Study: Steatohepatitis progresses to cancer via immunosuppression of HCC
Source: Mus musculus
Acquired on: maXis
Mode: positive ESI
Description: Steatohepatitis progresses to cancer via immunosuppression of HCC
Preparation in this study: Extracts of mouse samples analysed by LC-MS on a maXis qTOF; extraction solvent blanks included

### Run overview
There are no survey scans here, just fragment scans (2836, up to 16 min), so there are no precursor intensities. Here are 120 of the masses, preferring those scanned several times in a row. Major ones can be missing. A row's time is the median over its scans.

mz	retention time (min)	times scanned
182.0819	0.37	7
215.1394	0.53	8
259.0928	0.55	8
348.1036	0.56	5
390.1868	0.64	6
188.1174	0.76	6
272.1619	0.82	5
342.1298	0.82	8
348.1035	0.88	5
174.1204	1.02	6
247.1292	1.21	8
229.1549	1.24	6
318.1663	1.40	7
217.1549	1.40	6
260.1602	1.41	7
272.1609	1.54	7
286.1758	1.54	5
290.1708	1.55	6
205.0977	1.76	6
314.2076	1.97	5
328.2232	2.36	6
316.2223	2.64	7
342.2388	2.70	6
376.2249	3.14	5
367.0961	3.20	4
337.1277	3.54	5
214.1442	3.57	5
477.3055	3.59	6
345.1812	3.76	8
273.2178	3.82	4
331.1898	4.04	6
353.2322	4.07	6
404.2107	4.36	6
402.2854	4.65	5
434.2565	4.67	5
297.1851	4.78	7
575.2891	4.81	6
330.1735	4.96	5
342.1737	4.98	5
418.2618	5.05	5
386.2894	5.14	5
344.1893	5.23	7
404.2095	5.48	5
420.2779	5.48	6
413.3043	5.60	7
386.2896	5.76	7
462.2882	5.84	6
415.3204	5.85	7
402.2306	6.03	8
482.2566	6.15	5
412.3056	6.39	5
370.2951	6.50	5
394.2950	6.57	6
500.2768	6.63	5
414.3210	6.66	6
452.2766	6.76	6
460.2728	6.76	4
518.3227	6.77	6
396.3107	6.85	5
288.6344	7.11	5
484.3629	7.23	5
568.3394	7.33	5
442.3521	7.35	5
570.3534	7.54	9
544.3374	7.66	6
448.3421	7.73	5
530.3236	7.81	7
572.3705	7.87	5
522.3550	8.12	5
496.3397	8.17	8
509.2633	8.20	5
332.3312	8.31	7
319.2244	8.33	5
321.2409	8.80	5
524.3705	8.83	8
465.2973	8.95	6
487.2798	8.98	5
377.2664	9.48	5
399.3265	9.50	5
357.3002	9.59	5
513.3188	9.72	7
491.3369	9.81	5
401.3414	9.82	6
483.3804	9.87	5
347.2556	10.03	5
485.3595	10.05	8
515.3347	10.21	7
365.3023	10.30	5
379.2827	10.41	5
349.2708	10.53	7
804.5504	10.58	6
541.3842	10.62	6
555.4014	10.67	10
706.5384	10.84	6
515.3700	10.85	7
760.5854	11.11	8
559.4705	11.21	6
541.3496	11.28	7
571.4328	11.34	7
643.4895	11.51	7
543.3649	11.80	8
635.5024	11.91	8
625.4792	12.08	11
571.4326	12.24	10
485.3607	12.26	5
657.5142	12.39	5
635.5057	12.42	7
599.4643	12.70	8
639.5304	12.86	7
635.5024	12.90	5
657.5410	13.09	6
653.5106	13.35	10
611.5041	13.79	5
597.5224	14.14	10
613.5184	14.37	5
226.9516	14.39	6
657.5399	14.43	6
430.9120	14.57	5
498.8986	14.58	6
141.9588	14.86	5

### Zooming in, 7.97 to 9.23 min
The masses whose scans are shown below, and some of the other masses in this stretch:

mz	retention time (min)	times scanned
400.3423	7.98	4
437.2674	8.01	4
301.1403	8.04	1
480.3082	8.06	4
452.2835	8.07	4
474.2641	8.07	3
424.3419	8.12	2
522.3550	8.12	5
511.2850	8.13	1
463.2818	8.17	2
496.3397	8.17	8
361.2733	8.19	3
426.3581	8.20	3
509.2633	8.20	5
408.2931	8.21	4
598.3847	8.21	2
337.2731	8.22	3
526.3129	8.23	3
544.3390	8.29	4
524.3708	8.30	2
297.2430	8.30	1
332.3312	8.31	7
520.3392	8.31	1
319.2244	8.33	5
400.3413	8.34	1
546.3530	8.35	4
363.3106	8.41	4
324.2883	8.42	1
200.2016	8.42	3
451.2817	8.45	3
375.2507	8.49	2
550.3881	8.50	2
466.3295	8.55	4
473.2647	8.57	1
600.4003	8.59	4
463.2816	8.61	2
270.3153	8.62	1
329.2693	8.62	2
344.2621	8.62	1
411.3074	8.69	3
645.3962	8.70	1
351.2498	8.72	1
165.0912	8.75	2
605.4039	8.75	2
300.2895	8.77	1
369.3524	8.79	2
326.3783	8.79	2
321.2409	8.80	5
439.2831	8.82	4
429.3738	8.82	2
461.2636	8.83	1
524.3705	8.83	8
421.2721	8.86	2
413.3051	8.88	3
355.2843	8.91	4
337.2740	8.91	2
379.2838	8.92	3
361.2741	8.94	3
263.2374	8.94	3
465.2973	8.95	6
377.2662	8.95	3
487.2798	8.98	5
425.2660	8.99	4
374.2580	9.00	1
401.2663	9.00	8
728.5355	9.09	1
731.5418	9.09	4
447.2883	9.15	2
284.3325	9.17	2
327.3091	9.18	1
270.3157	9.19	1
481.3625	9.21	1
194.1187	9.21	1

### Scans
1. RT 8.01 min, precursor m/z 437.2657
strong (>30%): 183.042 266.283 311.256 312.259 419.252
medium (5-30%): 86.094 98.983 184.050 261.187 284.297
No confident formula. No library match.

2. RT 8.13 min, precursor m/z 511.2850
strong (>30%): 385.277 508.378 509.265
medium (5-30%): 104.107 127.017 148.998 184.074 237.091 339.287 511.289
Fragments with one fitting formula: 104.107 C5H14NO+. No confident formula. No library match.

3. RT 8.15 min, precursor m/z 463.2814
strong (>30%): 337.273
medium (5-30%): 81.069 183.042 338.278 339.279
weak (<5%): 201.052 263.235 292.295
Likely formula C23H43O7P ([M+H]+, ion C23H44O7P+). Estimated probability 0.91. Class: Glycerophospholipids. This scan alone may not settle the call.
Possible structures for C23H43O7P [M+H]+ (probability): CCCCCC=CCC=CCCCCCCCC(=O)OCC(O)COP(=O)(O)OCC 0.45; CCCCCC=CCC=CCCCCCCCC(=O)OCC(O)COP(=O)(OC)OC (in silico) 0.04; CCCCCC=CCC=CCCCCCCCC(=O)OC(CO)COP(=O)(O)OCC (in silico) 0.03; not listed 0.48
Peak formulas, by exact mass: 183.042 C5H12O5P+; 201.052 C5H14O6P+; 337.273 C21H37O3+

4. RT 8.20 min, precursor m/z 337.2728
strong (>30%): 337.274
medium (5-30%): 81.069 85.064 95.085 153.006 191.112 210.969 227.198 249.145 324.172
Best ion formula, uncertain: C21H37O3+.

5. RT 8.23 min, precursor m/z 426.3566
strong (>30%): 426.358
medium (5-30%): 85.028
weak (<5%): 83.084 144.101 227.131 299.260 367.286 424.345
Fragments are those of a acylcarnitine. Mass fits CAR 18:1, C25H47NO4, as [M+H]+.
Peak formulas, by exact mass: 85.028 C4H5O2+; 144.101 C7H14NO2+; 426.358 precursor

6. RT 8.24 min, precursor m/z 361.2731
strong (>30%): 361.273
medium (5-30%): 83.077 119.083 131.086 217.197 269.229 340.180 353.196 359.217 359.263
Best ion formula, uncertain: C23H37O3+. Some main peaks are unassigned, so the spectrum may be mixed.

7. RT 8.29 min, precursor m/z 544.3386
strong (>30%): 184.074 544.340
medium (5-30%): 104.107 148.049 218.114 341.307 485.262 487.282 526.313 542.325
Likely formula C28H50NO7P ([M+H]+, ion C28H51NO7P+).

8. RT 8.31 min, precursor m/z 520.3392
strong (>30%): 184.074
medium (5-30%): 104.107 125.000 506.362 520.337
LPC 18:2, C26H50NO7P, [M+H]+; lysophosphatidylcholine by its class-specific fragments.
Peak formulas, by exact mass: 104.107 C5H14NO+; 125.000 C2H6O4P+; 184.074 C5H15NO4P+; 520.337 precursor

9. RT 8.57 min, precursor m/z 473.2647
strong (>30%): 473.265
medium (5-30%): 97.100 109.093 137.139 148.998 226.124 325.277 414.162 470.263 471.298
Best ion formula, uncertain: C26H37N2O6+.

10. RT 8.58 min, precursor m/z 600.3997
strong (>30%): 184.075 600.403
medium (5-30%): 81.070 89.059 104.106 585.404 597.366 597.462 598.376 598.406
lysophosphatidylcholine; LPC 24:4; C32H58NO7P; [M+H]+.
Peak formulas, by exact mass: 81.070 C6H9+; 104.106 C5H14NO+; 184.075 C12H10NO+; 600.403 precursor

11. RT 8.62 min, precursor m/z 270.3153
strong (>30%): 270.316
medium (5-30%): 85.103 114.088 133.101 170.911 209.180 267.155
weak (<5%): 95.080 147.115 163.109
Best ion formula, uncertain: C18H40N+.

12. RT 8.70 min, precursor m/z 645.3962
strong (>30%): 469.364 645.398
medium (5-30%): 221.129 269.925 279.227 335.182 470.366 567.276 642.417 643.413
Best ion formula, uncertain: C35H58NaO9+. Estimated probability 0.79.
Peak formulas, by exact mass: 335.182 C17H28NaO5+; 469.364 C29H50NaO3+; 645.398 precursor

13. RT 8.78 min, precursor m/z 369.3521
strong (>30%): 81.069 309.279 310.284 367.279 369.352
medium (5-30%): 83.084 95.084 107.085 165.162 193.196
The ion is C27H45+. This scan alone may not settle the call. Some main peaks are unassigned, so the spectrum may be mixed.

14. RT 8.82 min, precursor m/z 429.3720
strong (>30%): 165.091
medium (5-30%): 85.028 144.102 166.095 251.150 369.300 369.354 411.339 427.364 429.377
Best ion formula, uncertain: C29H49O2+. Estimated probability 0.82.
Peak formulas, by exact mass: 85.028 C4H5O2+; 165.091 C10H13O2+; 429.377 precursor

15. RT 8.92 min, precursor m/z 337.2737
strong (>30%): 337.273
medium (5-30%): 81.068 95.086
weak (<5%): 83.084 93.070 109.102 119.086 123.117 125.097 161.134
The ion is C21H37O3+. Estimated probability 0.99.
Possible structures for C21H36O3 [M+H]+ (probability): Pregnanetriol, CC(O)C1(O)CCC2C3CCC4CC(O)CCC4(C)C3CCC21C 0.26; oxiran-2-ylmethyl (9Z,12Z)-octadeca-9,12-dienoate, CCCCCC=CCC=CCCCCCCCC(=O)OCC1CO1 0.07; not listed 0.67
Peak formulas, by exact mass: 93.070 C7H9+; 95.086 C7H11+; 109.102 C8H13+; 119.086 C9H11+; 123.117 C9H15+; 125.097 C8H13O+; 337.273 precursor

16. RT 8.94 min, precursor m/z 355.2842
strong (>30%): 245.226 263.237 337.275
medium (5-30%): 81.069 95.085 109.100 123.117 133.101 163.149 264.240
[M+H]+ of MG 18:2, C21H38O4; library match, given at the level the spectrum supports. (monoacylglycerol).
Peak formulas, by exact mass: 81.069 C6H9+; 95.085 C7H11+; 109.100 C8H13+; 123.117 C9H15+; 133.101 C10H13+; 245.226 C18H29+; 263.237 C18H31O+ (loss of C3H8O3); 337.275 C21H37O3+ (loss of H2O)

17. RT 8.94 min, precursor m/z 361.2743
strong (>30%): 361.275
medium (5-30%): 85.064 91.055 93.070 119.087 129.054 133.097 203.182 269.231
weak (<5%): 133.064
The ion is C23H37O3+.

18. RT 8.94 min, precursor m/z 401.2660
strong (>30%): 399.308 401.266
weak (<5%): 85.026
Best ion formula, uncertain: C23H38NaO4+. This scan alone may not settle the call.

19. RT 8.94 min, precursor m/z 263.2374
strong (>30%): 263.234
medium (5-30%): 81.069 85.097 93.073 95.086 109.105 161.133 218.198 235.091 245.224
Fragments with one fitting formula: 161.133 C12H17+. No confident formula. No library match.

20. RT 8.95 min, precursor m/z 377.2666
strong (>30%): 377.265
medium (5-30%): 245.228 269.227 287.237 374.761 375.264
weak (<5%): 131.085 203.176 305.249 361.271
Elutes with scan 16, and the two masses fit one molecule, C21H38O4, as [M+H]+ there and [M+Na]+ here. So this ion is probably C21H38NaO4+.
Peak formulas, by exact mass: 131.085 C10H11+; 269.227 C20H29+; 287.237 C20H31O+; 305.249 C20H33O2+; 377.265 precursor

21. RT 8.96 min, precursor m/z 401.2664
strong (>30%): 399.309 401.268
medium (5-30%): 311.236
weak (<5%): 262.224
Best ion formula, uncertain: C23H38NaO4+. This scan alone may not settle the call.

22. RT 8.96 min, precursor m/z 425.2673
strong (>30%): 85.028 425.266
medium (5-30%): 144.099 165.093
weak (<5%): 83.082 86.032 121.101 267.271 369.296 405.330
Best ion formula, uncertain: C25H38NaO4+. Another ion of the same compound would help confirm this. Estimated probability 0.76.
Peak formulas, by exact mass: 85.028 C4H5O2+; 121.101 C9H13+; 425.266 precursor

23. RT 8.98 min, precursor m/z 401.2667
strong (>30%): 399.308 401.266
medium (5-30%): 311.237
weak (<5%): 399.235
Best ion formula, uncertain: C23H38NaO4+. This scan alone may not settle the call.

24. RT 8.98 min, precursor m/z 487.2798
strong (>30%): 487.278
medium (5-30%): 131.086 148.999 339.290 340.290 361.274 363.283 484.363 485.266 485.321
Best ion formula, uncertain: C23H45NaO7P+. Another ion of the same compound would help confirm this.

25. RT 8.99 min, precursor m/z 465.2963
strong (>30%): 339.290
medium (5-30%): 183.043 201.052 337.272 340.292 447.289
Likely formula C23H45O7P ([M+H]+, ion C23H46O7P+). Estimated probability 0.98. Class: Glycerophospholipids.
Possible structures for C23H45O7P [M+H]+ (probability): CCCCCCCCC=CCCCCCCCC(=O)OCC(O)COP(=O)(O)OCC 0.48; CCCCCCCCC=CCCCCCCCC(=O)OCC(O)COP(=O)(OC)OC 0.19; not listed 0.33
Peak formulas, by exact mass: 201.052 C5H14O6P+; 337.272 C21H37O3+; 339.290 C21H39O3+; 447.289 C23H44O6P+ (loss of H2O)

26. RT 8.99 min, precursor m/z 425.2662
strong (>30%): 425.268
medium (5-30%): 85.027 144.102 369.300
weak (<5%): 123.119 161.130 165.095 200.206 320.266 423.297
Best ion formula, uncertain: C25H38NaO4+. Another ion of the same compound would help confirm this.

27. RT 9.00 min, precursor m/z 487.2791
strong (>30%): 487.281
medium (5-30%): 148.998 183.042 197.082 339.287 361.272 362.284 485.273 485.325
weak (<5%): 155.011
Appears at about the same time as scan 25, and the two masses fit one molecule, C23H45O7P, as [M+H]+ there and [M+Na]+ here. So this ion is probably C23H45NaO7P+.
Peak formulas, by exact mass: 148.998 C2H7NaO4P+; 155.011 C3H8O5P+; 197.082 C10H13O4+; 361.272 C21H38NaO3+; 487.281 precursor

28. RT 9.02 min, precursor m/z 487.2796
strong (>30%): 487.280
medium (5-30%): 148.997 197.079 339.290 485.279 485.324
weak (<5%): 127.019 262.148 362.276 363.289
Comes out with scan 25, and together they fit one molecule, C23H45O7P, as [M+H]+ there and [M+Na]+ here. So this ion is probably C23H45NaO7P+.

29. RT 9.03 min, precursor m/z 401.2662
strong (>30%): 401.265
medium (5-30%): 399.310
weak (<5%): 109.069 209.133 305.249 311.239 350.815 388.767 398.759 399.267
Best ion formula, uncertain: C23H38NaO4+. This scan alone may not settle the call.

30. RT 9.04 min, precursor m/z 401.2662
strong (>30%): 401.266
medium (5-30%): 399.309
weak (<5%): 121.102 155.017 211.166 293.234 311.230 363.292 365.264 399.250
Best ion formula, uncertain: C23H38NaO4+. This scan alone may not settle the call.

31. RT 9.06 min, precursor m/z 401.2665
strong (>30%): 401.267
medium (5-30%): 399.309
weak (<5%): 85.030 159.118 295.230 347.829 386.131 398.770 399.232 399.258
Best ion formula, uncertain: C23H38NaO4+. This scan alone may not settle the call.

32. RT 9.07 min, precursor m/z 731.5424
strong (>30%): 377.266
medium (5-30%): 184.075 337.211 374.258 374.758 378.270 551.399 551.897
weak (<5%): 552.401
The ion is C42H76NaO8+. This scan alone may not settle the call. Estimated probability 0.92.
Peak formulas, by exact mass: 377.266 C21H38NaO4+

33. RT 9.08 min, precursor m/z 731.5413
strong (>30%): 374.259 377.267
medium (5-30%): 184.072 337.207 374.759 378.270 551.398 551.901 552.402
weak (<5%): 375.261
Best ion formula, uncertain: C42H76NaO8+. This scan alone may not settle the call. Estimated probability 0.89.

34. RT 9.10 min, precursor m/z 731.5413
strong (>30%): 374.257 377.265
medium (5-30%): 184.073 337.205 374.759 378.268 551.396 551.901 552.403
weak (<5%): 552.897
The ion is C42H76NaO8+. Estimated probability 0.99.
Peak formulas, by exact mass: 377.265 C21H38NaO4+; 551.396 C32H55O7+

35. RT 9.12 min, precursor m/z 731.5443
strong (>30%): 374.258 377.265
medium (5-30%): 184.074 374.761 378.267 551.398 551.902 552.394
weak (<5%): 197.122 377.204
Best ion formula, uncertain: C42H76NaO8+. This scan alone may not settle the call. Estimated probability 0.89.
Peak formulas, by exact mass: 377.265 C21H38NaO4+

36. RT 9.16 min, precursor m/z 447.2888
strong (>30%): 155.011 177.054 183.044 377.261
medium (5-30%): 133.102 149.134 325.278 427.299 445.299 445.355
Best ion formula, uncertain: C30H39O3+.

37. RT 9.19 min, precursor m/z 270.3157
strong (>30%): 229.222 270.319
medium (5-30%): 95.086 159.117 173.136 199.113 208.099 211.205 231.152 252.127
No confident formula. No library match.

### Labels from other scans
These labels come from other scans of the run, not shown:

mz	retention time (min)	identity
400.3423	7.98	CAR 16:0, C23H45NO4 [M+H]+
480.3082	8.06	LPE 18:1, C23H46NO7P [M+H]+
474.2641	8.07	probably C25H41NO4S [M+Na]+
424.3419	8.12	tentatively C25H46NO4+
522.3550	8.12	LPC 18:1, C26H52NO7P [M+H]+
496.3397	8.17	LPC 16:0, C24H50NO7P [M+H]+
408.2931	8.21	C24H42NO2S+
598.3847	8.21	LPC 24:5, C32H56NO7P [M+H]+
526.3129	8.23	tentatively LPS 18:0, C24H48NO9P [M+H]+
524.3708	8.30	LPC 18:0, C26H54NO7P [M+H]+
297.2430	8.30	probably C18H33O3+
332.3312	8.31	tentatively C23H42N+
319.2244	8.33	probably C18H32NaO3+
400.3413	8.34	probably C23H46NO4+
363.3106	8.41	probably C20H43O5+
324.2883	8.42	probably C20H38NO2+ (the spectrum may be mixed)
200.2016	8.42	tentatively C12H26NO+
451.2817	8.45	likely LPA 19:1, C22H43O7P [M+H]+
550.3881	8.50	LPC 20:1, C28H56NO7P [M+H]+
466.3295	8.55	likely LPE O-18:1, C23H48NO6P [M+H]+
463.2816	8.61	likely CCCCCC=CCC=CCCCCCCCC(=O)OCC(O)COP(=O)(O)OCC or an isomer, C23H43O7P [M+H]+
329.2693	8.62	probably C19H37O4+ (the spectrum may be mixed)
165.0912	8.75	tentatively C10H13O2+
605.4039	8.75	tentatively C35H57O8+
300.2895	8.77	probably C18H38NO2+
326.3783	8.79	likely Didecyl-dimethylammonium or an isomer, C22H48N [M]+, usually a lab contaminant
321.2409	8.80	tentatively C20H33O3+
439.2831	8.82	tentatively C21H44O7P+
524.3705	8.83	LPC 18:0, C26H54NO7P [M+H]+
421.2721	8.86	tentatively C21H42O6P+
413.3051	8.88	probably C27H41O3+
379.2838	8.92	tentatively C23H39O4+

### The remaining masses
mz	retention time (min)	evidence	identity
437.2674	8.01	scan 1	no label
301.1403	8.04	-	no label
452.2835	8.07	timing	probably [M+H]+ of the molecule that gives 474.2641 (C25H41NO4S)
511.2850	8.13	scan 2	no label
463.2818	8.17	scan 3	probably C23H43O7P [M+H]+
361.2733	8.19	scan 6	tentatively C23H37O3+ (the spectrum may be mixed)
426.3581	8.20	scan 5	CAR 18:1, C25H47NO4 [M+H]+
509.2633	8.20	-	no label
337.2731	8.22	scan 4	tentatively C21H37O3+
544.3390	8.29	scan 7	probably C28H50NO7P [M+H]+
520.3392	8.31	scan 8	LPC 18:2, C26H50NO7P [M+H]+
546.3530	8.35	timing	probably [M+Na]+ of the molecule that gives 524.3708 (LPC 18:0)
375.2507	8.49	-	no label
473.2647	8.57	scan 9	tentatively C26H37N2O6+
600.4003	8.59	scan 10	LPC 24:4, C32H58NO7P [M+H]+
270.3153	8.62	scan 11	tentatively C18H40N+
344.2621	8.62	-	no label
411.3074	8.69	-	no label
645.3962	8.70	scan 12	tentatively C35H58NaO9+
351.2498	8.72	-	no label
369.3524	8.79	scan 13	probably C27H45+ (the spectrum may be mixed)
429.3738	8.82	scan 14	tentatively C29H49O2+
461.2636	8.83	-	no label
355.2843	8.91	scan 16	putatively MG 18:2, C21H38O4 [M+H]+
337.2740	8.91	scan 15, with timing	probably [M+H-H2O]+ of the molecule that gives 355.2843 (putatively MG 18:2)
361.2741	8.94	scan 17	probably C23H37O3+
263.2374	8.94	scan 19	no label
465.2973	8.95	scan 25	probably C23H45O7P [M+H]+
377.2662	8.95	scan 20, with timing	probably [M+Na]+ of the molecule that gives 355.2843 (putatively MG 18:2)
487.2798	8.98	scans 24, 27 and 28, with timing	probably [M+Na]+ of the molecule that gives 465.2973 (C23H45O7P)
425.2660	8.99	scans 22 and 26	tentatively C25H38NaO4+
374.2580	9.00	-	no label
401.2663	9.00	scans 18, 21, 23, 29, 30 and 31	tentatively C23H38NaO4+
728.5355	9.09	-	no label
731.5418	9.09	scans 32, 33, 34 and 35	probably C42H76NaO8+
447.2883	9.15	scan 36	tentatively C30H39O3+
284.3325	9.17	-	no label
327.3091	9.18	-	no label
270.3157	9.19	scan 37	no label
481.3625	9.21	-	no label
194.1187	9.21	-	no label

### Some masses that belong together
- At 8.07 min, 2 masses probably come from one molecule, C25H41NO4S: 474.2641 [M+Na]+ and 452.2835 [M+H]+.
- At 8.30 min, 2 masses probably come from one molecule, LPC 18:0 (C26H54NO7P): 524.3708 [M+H]+ and 546.3530 [M+Na]+.
- At 8.91 min, 3 masses probably come from one molecule, putatively MG 18:2 (C21H38O4): 355.2843 [M+H]+, 377.2662 [M+Na]+ and 337.2740 [M+H-H2O]+.
- At 8.95 min, 2 masses probably come from one molecule, C23H45O7P: 465.2973 [M+H]+ and 487.2798 [M+Na]+.